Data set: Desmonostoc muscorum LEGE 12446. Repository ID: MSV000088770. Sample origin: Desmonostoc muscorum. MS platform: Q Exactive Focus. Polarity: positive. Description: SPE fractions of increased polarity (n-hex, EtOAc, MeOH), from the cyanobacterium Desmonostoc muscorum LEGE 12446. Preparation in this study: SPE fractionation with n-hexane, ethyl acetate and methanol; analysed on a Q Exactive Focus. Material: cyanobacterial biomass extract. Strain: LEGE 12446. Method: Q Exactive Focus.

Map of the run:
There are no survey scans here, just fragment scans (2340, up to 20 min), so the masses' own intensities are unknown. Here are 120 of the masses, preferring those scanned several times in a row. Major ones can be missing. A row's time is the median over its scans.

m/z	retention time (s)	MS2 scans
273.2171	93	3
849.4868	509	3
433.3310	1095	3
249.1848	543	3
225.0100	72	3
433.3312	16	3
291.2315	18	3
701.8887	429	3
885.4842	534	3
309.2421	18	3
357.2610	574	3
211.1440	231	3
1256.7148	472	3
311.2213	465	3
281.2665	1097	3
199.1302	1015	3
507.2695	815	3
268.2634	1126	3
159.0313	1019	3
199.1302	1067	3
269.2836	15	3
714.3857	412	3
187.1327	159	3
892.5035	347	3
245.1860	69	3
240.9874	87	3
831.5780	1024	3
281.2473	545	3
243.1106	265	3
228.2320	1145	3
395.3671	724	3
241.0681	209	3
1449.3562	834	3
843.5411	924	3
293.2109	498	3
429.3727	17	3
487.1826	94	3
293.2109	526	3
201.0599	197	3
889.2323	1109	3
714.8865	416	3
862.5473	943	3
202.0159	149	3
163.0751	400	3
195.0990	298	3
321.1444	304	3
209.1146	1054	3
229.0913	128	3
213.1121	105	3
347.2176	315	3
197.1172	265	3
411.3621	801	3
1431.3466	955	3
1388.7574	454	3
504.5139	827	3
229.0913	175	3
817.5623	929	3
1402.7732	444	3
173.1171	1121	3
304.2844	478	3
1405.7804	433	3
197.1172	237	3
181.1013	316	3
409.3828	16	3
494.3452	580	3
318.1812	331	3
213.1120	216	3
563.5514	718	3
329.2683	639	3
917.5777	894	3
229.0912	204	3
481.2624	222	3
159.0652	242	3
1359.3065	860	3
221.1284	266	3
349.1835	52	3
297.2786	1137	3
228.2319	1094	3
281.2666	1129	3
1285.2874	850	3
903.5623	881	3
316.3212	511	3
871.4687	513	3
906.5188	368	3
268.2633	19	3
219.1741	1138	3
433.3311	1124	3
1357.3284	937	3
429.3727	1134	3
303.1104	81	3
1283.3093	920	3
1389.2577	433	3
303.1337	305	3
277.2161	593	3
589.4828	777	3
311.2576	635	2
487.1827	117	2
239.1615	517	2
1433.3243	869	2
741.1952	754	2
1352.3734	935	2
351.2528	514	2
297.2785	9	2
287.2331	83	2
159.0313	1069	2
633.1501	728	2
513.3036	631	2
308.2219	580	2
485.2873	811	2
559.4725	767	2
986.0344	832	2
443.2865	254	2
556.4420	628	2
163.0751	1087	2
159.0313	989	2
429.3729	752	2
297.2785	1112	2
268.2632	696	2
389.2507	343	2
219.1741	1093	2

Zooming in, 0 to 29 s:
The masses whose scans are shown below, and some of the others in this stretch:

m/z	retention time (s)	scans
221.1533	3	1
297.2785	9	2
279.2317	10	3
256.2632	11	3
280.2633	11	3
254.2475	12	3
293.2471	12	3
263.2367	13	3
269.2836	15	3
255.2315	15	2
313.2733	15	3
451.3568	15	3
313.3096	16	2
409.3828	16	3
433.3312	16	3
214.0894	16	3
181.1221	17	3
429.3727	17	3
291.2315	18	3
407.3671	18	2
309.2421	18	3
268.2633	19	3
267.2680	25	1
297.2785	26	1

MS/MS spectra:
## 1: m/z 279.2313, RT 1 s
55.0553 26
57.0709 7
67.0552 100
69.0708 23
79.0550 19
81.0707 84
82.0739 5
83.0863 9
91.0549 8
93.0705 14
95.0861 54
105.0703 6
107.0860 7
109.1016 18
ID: Composition C18H31O2+; not identified further. Likely class: Fatty Acyls. May be an in-source fragment.
Peak assignments:
  55.0553 C4H7+
  57.0709 C4H9+
  67.0552 C5H7+
  69.0708 C5H9+
  79.0550 C6H7+
  81.0707 C6H9+
  83.0863 C6H11+
  91.0549 C7H7+
  93.0705 C7H9+
  95.0861 C7H11+
  105.0703 C8H9+
  107.0860 C8H11+
  109.1016 C8H13+

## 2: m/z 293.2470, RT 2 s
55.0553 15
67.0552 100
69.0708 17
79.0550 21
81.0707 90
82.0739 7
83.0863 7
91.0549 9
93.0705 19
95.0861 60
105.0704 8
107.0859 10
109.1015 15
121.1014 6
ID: Tentatively the lipid FA 18:3 methyl ester (C19H32O2, [M+H]+).
Peak assignments:
  55.0553 C4H7+
  67.0552 C5H7+
  69.0708 C5H9+
  79.0550 C6H7+
  81.0707 C6H9+
  83.0863 C6H11+
  91.0549 C7H7+
  93.0705 C7H9+
  95.0861 C7H11+
  105.0704 C8H9+
  107.0859 C8H11+
  109.1015 C8H13+
  121.1014 C9H13+

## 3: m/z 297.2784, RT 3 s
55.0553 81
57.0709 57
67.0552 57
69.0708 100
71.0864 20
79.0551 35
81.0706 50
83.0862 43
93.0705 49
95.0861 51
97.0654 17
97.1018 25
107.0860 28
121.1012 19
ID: Tentatively the lipid FA 18:1 methyl ester (C19H36O2, [M+H]+).
Peak assignments:
  55.0553 C4H7+
  57.0709 C4H9+
  67.0552 C5H7+
  69.0708 C5H9+
  71.0864 C5H11+
  79.0551 C6H7+
  81.0706 C6H9+
  83.0862 C6H11+
  93.0705 C7H9+
  95.0861 C7H11+
  97.0654 C6H9O+
  97.1018 C7H13+
  107.0860 C8H11+
  121.1012 C9H13+

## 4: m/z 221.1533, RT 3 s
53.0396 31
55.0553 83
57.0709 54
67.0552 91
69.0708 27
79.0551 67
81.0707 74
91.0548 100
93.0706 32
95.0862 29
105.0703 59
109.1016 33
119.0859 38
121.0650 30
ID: Composition C14H21O2+; not identified further.
Peak assignments:
  53.0396 C4H5+
  55.0553 C4H7+
  57.0709 C4H9+
  67.0552 C5H7+
  69.0708 C5H9+
  79.0551 C6H7+
  81.0707 C6H9+
  91.0548 C7H7+
  93.0706 C7H9+
  95.0862 C7H11+
  105.0703 C8H9+
  109.1016 C8H13+
  119.0859 C9H11+
  121.0650 C8H9O+

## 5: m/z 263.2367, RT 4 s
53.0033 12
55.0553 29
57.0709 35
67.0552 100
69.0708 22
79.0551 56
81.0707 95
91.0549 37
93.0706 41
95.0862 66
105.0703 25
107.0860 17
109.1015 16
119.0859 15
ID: Ion C18H31O+, likely [M+H]+ of C18H30O; structure open. Likely class: Fatty Acyls.
Peak assignments:
  53.0033 C3HO+
  55.0553 C4H7+
  57.0709 C4H9+
  67.0552 C5H7+
  69.0708 C5H9+
  79.0551 C6H7+
  81.0707 C6H9+
  91.0549 C7H7+
  93.0706 C7H9+
  95.0862 C7H11+
  105.0703 C8H9+
  107.0860 C8H11+
  109.1015 C8H13+
  119.0859 C9H11+

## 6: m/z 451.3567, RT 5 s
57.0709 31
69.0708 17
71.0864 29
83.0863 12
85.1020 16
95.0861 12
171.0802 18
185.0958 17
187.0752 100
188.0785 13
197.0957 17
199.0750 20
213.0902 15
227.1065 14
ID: Low-mass fragments fit 95.0861 C7H11+, 85.1020 C6H13+, 83.0863 C6H11+, 71.0864 C5H11+. No confident formula. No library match.

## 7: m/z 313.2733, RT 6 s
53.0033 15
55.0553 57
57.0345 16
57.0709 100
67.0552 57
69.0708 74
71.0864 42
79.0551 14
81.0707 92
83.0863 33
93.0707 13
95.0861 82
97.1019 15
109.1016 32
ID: Tentatively the lipid FA 18:1;O methyl ester (C19H36O3, [M+H]+).
Peak assignments:
  53.0033 C3HO+
  55.0553 C4H7+
  57.0345 C3H5O+
  57.0709 C4H9+
  67.0552 C5H7+
  69.0708 C5H9+
  71.0864 C5H11+
  79.0551 C6H7+
  81.0707 C6H9+
  83.0863 C6H11+
  93.0707 C7H9+
  95.0861 C7H11+
  97.1019 C7H13+
  109.1016 C8H13+

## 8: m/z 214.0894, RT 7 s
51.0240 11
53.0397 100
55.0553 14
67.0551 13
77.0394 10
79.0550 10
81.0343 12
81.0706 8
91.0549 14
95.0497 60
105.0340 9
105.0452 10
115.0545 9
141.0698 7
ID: Composition C10H16NO2S+; not identified further.
Peak assignments:
  51.0240 C4H3+
  53.0397 C4H5+
  55.0553 C4H7+
  67.0551 C5H7+
  77.0394 C6H5+
  79.0550 C6H7+
  81.0343 C5H5O+
  81.0706 C6H9+
  91.0549 C7H7+
  95.0497 C6H7O+
  105.0340 C7H5O+
  115.0545 C9H7+

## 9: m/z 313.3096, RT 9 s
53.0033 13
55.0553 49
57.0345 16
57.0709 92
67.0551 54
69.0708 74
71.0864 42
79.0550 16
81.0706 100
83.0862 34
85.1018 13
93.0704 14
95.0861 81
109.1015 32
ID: Ion C20H41O2+, likely [M+H]+ of C20H40O2; structure open.
Ranked candidates for C20H40O2 [M+H]+:
  eicosanoate, CCCCCCCCCCCCCCCCCCCC(=O)O: 11%
  [3-methyl-3-(4,8,12-trimethyltridecyl)oxiran-2-yl]methanol, CC(C)CCCC(C)CCCC(C)CCCC1(C)OC1CO: 6%
  3,7,11,15-tetramethylhexadec-2-ene-1,2-diol, CC(CCCC(C)CCCC(C)CCCC(C)C)=C(O)CO: 4%
  1-hydroxyicosan-3-one, CCCCCCCCCCCCCCCCCC(=O)CCO: 3%
  something else: 76%
Peak assignments:
  55.0553 C4H7+
  57.0345 C3H5O+
  57.0709 C4H9+
  67.0551 C5H7+
  69.0708 C5H9+
  71.0864 C5H11+
  79.0550 C6H7+
  81.0706 C6H9+
  83.0862 C6H11+
  85.1018 C6H13+
  93.0704 C7H9+
  95.0861 C7H11+
  109.1015 C8H13+

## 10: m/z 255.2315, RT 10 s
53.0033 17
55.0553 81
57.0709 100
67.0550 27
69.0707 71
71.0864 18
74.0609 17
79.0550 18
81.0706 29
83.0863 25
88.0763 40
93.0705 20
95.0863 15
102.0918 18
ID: Best ion formula, uncertain: C16H31O2+. The call may need more than this one scan.
Peak assignments:
  53.0033 C3HO+
  55.0553 C4H7+
  57.0709 C4H9+
  67.0550 C5H7+
  69.0707 C5H9+
  71.0864 C5H11+
  79.0550 C6H7+
  81.0706 C6H9+
  83.0863 C6H11+
  93.0705 C7H9+
  95.0863 C7H11+

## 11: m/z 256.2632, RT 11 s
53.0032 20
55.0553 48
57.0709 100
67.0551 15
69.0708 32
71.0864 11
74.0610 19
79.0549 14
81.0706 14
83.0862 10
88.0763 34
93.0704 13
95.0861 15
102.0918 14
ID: Tentatively Palmitamide, CCCCCCCCCCCCCCCC(N)=O or a related isomer (C16H33NO, [M+H]+).
Ranked candidates for C16H33NO [M+H]+:
  Palmitamide, CCCCCCCCCCCCCCCC(N)=O: 28%
  something else: 72%
Peak assignments:
  55.0553 C4H7+
  57.0709 C4H9+
  67.0551 C5H7+
  69.0708 C5H9+
  71.0864 C5H11+
  74.0610 C3H8NO+
  79.0549 C6H7+
  81.0706 C6H9+
  83.0862 C6H11+
  88.0763 C4H10NO+
  93.0704 C7H9+
  95.0861 C7H11+
  102.0918 C5H12NO+

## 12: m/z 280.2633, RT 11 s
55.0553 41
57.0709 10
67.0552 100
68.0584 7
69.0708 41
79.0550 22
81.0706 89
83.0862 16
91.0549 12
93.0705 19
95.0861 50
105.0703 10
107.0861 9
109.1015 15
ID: Composition C18H34NO+; not identified further.
Peak assignments:
  55.0553 C4H7+
  57.0709 C4H9+
  67.0552 C5H7+
  69.0708 C5H9+
  79.0550 C6H7+
  81.0706 C6H9+
  83.0862 C6H11+
  91.0549 C7H7+
  93.0705 C7H9+
  95.0861 C7H11+
  105.0703 C8H9+
  107.0861 C8H11+
  109.1015 C8H13+

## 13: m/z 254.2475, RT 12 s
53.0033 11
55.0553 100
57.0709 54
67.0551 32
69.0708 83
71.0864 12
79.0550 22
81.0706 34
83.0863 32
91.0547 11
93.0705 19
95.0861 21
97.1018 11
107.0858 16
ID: Composition C16H32NO+; not identified further.
Peak assignments:
  53.0033 C3HO+
  55.0553 C4H7+
  57.0709 C4H9+
  67.0551 C5H7+
  69.0708 C5H9+
  71.0864 C5H11+
  79.0550 C6H7+
  81.0706 C6H9+
  83.0863 C6H11+
  91.0547 C7H7+
  93.0705 C7H9+
  95.0861 C7H11+
  97.1018 C7H13+
  107.0858 C8H11+

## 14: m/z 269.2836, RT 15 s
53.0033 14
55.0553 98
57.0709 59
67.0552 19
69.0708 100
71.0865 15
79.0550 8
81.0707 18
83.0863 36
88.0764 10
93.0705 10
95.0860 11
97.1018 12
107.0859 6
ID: Tentatively the lipid FOH 18:1 (C18H36O, [M+H]+).
Peak assignments:
  55.0553 C4H7+
  57.0709 C4H9+
  67.0552 C5H7+
  69.0708 C5H9+
  71.0865 C5H11+
  81.0707 C6H9+
  83.0863 C6H11+
  95.0860 C7H11+
  97.1018 C7H13+

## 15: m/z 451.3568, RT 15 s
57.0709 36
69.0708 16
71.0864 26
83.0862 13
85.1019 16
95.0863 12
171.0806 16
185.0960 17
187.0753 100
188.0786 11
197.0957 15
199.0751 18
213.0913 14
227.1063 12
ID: Low-mass fragments fit 95.0863 C7H11+, 85.1019 C6H13+, 83.0862 C6H11+, 71.0864 C5H11+, 69.0708 C5H9+. No confident formula. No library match.

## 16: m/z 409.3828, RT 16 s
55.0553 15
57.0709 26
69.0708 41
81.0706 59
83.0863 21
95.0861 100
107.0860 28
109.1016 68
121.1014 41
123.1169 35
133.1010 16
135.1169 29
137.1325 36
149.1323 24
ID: Composition C30H49+; not identified further.
Peak assignments:
  55.0553 C4H7+
  57.0709 C4H9+
  69.0708 C5H9+
  81.0706 C6H9+
  83.0863 C6H11+
  95.0861 C7H11+
  107.0860 C8H11+
  109.1016 C8H13+
  121.1014 C9H13+
  123.1169 C9H15+
  133.1010 C10H13+
  135.1169 C10H15+
  137.1325 C10H17+

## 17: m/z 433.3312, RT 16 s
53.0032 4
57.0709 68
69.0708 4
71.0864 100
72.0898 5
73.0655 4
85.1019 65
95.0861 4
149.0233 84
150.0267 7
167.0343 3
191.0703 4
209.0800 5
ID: Ion C27H45O4+, likely [M+H]+ of C27H44O4; structure open.
Ranked candidates for C27H44O4 [M+H]+:
  CC(C)CCCCCCCOC(=O)c1ccccc1C(=O)OCCCCCCC(C)C: 14%
  2-O-decyl 1-O-nonyl benzene-1,2-dicarboxylate, CCCCCCCCCCOC(=O)c1ccccc1C(=O)OCCCCCCCCC: 9%
  something else: 77%
Peak assignments:
  53.0032 C3HO+
  57.0709 C4H9+
  69.0708 C5H9+
  71.0864 C5H11+
  85.1019 C6H13+
  149.0233 C8H5O3+

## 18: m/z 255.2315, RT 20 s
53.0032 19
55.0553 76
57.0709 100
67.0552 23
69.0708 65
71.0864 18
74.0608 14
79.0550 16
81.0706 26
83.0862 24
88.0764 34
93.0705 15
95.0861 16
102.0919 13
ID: Low-mass fragments fit 95.0861 C7H11+, 83.0862 C6H11+, 81.0706 C6H9+, 71.0864 C5H11+, 69.0708 C5H9+. No confident formula. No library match.

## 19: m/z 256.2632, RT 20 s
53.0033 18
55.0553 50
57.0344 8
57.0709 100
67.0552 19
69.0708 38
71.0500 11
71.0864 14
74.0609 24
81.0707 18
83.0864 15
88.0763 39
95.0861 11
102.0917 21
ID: Tentatively Palmitamide, CCCCCCCCCCCCCCCC(N)=O or a related isomer (C16H33NO, [M+H]+).
Ranked candidates for C16H33NO [M+H]+:
  Palmitamide, CCCCCCCCCCCCCCCC(N)=O: 28%
  something else: 72%
Peak assignments:
  55.0553 C4H7+
  57.0344 C3H5O+
  57.0709 C4H9+
  67.0552 C5H7+
  69.0708 C5H9+
  71.0500 C4H7O+
  71.0864 C5H11+
  74.0609 C3H8NO+
  81.0707 C6H9+
  83.0864 C6H11+
  88.0763 C4H10NO+
  95.0861 C7H11+
  102.0917 C5H12NO+

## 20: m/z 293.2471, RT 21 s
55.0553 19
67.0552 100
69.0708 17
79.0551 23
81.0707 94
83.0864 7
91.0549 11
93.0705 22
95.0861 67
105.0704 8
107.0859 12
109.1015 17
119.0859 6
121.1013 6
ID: Tentatively the lipid FA 18:3 methyl ester (C19H32O2, [M+H]+).
Peak assignments:
  55.0553 C4H7+
  67.0552 C5H7+
  69.0708 C5H9+
  79.0551 C6H7+
  81.0707 C6H9+
  83.0864 C6H11+
  91.0549 C7H7+
  93.0705 C7H9+
  95.0861 C7H11+
  105.0704 C8H9+
  107.0859 C8H11+
  109.1015 C8H13+
  119.0859 C9H11+
  121.1013 C9H13+

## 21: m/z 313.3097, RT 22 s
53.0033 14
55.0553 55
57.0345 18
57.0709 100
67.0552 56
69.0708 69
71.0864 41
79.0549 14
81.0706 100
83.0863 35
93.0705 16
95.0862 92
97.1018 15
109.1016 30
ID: Ion C20H41O2+, likely [M+H]+ of C20H40O2; structure open.
Ranked candidates for C20H40O2 [M+H]+:
  eicosanoate, CCCCCCCCCCCCCCCCCCCC(=O)O: 11%
  [3-methyl-3-(4,8,12-trimethyltridecyl)oxiran-2-yl]methanol, CC(C)CCCC(C)CCCC(C)CCCC1(C)OC1CO: 6%
  3,7,11,15-tetramethylhexadec-2-ene-1,2-diol, CC(CCCC(C)CCCC(C)CCCC(C)C)=C(O)CO: 4%
  1-hydroxyicosan-3-one, CCCCCCCCCCCCCCCCCC(=O)CCO: 3%
  something else: 76%
Peak assignments:
  55.0553 C4H7+
  57.0345 C3H5O+
  57.0709 C4H9+
  67.0552 C5H7+
  69.0708 C5H9+
  71.0864 C5H11+
  79.0549 C6H7+
  81.0706 C6H9+
  83.0863 C6H11+
  93.0705 C7H9+
  95.0862 C7H11+
  97.1018 C7H13+
  109.1016 C8H13+

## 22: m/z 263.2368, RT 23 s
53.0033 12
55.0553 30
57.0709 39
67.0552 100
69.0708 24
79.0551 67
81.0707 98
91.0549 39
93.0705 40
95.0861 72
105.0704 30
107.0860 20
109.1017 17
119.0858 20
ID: Ion C18H31O+, likely [M+H]+ of C18H30O; structure open.
Peak assignments:
  53.0033 C3HO+
  55.0553 C4H7+
  57.0709 C4H9+
  67.0552 C5H7+
  69.0708 C5H9+
  79.0551 C6H7+
  81.0707 C6H9+
  91.0549 C7H7+
  93.0705 C7H9+
  95.0861 C7H11+
  105.0704 C8H9+
  107.0860 C8H11+
  109.1017 C8H13+
  119.0858 C9H11+

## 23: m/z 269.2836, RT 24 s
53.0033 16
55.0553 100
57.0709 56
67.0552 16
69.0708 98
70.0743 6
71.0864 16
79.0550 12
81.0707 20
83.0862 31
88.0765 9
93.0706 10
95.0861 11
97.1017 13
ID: Tentatively the lipid FOH 18:1 (C18H36O, [M+H]+).
Peak assignments:
  55.0553 C4H7+
  57.0709 C4H9+
  67.0552 C5H7+
  69.0708 C5H9+
  71.0864 C5H11+
  81.0707 C6H9+
  83.0862 C6H11+
  95.0861 C7H11+
  97.1017 C7H13+

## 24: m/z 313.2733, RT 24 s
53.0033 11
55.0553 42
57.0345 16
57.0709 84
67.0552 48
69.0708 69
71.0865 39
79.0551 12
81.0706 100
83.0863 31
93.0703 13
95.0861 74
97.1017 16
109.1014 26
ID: Tentatively the lipid FA 18:1;O methyl ester (C19H36O3, [M+H]+).
Peak assignments:
  53.0033 C3HO+
  55.0553 C4H7+
  57.0345 C3H5O+
  57.0709 C4H9+
  67.0552 C5H7+
  69.0708 C5H9+
  71.0865 C5H11+
  79.0551 C6H7+
  81.0706 C6H9+
  83.0863 C6H11+
  93.0703 C7H9+
  95.0861 C7H11+
  97.1017 C7H13+
  109.1014 C8H13+

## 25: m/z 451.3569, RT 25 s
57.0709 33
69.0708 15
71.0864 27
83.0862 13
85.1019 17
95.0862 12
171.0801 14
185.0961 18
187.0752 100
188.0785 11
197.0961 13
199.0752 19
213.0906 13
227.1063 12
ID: Low-mass fragments fit 95.0862 C7H11+, 85.1019 C6H13+, 83.0862 C6H11+, 71.0864 C5H11+, 69.0708 C5H9+. No confident formula. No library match.

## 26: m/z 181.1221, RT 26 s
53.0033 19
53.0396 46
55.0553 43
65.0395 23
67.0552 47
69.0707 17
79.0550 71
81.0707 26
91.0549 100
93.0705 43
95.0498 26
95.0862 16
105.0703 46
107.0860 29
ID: Ion C11H17O2+, likely [M+H]+ of C11H16O2; structure open.
Ranked candidates for C11H16O2 [M+H]+:
  Dihydroactinidiolide, CC1(C)CCCC2(C)OC(=O)C=C12: 13%
  5-methyl-6-[(1E,3E)-penta-1,3-dienyl]oxan-2-one, CC=CC=CC1OC(=O)CCC1C: 6%
  C=C(C)C1CC(=O)C2(C)OC2(C)C1: 5%
  6,6,8-trimethyl-2-oxabicyclo[3.3.1]non-7-en-3-one, CC1=CC(C)(C)C2CC(=O)OC1C2: 3%
  something else: 73%
Peak assignments:
  53.0033 C3HO+
  53.0396 C4H5+
  55.0553 C4H7+
  65.0395 C5H5+
  67.0552 C5H7+
  69.0707 C5H9+
  79.0550 C6H7+
  81.0707 C6H9+
  91.0549 C7H7+ loss of C4H10O2
  93.0705 C7H9+ loss of C4H8O2
  95.0498 C6H7O+ loss of C5H10O
  95.0862 C7H11+ loss of C4H6O2
  105.0703 C8H9+ loss of C3H8O2
  107.0860 C8H11+ loss of C3H6O2

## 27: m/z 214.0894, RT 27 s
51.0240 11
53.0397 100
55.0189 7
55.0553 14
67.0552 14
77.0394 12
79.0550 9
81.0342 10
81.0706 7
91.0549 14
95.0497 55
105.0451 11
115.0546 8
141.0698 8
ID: Composition C10H16NO2S+; not identified further.
Peak assignments:
  51.0240 C4H3+
  53.0397 C4H5+
  55.0189 C3H3O+
  55.0553 C4H7+
  67.0552 C5H7+
  77.0394 C6H5+
  79.0550 C6H7+
  81.0342 C5H5O+
  81.0706 C6H9+
  91.0549 C7H7+
  95.0497 C6H7O+
  115.0546 C9H7+

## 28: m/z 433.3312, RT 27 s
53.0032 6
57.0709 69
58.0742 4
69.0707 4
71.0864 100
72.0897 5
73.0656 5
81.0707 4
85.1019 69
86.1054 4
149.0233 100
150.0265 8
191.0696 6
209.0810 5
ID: Ion C27H45O4+, likely [M+H]+ of C27H44O4; structure open. Likely class: Benzene and substituted derivatives.
Ranked candidates for C27H44O4 [M+H]+:
  CC(C)CCCCCCCOC(=O)c1ccccc1C(=O)OCCCCCCC(C)C: 14%
  2-O-decyl 1-O-nonyl benzene-1,2-dicarboxylate, CCCCCCCCCCOC(=O)c1ccccc1C(=O)OCCCCCCCCC: 9%
  something else: 77%
Peak assignments:
  53.0032 C3HO+
  57.0709 C4H9+
  69.0707 C5H9+
  71.0864 C5H11+
  73.0656 C4H9O+
  85.1019 C6H13+
  149.0233 C8H5O3+

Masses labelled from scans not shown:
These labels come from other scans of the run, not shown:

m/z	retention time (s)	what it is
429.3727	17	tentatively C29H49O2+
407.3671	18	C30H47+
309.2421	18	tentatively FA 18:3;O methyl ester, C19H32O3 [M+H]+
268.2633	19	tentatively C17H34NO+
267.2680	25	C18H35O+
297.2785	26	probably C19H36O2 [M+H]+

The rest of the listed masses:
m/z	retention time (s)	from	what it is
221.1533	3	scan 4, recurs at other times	C14H21O2+ (perhaps background, or a peak's tail)
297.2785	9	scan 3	tentatively FA 18:1 methyl ester, C19H36O2 [M+H]+
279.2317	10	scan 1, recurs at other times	C18H31O2+ (perhaps background, or a peak's tail)
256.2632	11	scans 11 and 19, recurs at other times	tentatively Palmitamide or an isomer, C16H33NO [M+H]+, usually a lab contaminant (perhaps background, or a peak's tail)
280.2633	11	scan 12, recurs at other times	C18H34NO+ (perhaps background, or a peak's tail)
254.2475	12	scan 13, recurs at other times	C16H32NO+ (perhaps background, or a peak's tail)
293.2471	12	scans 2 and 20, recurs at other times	tentatively FA 18:3 methyl ester, C19H32O2 [M+H]+ (perhaps background, or a peak's tail)
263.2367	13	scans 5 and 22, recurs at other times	probably C18H30O [M+H]+ (perhaps background, or a peak's tail)
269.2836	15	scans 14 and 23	tentatively FOH 18:1, C18H36O [M+H]+
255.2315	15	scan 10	tentatively C16H31O2+
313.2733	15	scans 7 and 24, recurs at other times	tentatively FA 18:1;O methyl ester, C19H36O3 [M+H]+ (perhaps background, or a peak's tail)
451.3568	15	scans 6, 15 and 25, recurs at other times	unassigned (perhaps background, or a peak's tail)
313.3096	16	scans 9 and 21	probably C20H40O2 [M+H]+
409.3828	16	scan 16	C30H49+
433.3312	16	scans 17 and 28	probably C27H44O4 [M+H]+
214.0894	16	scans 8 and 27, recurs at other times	C10H16NO2S+ (perhaps background, or a peak's tail)
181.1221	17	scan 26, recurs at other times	probably C11H16O2 [M+H]+ (perhaps background, or a peak's tail)
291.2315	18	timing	probably [M+H-H2O]+ of the molecule that gives 309.2421 (tentatively FA 18:3;O methyl ester)

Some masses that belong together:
- At 18 s, 2 masses probably come from one molecule, tentatively FA 18:3;O methyl ester (C19H32O3): 309.2421 [M+H]+ and 291.2315 [M+H-H2O]+.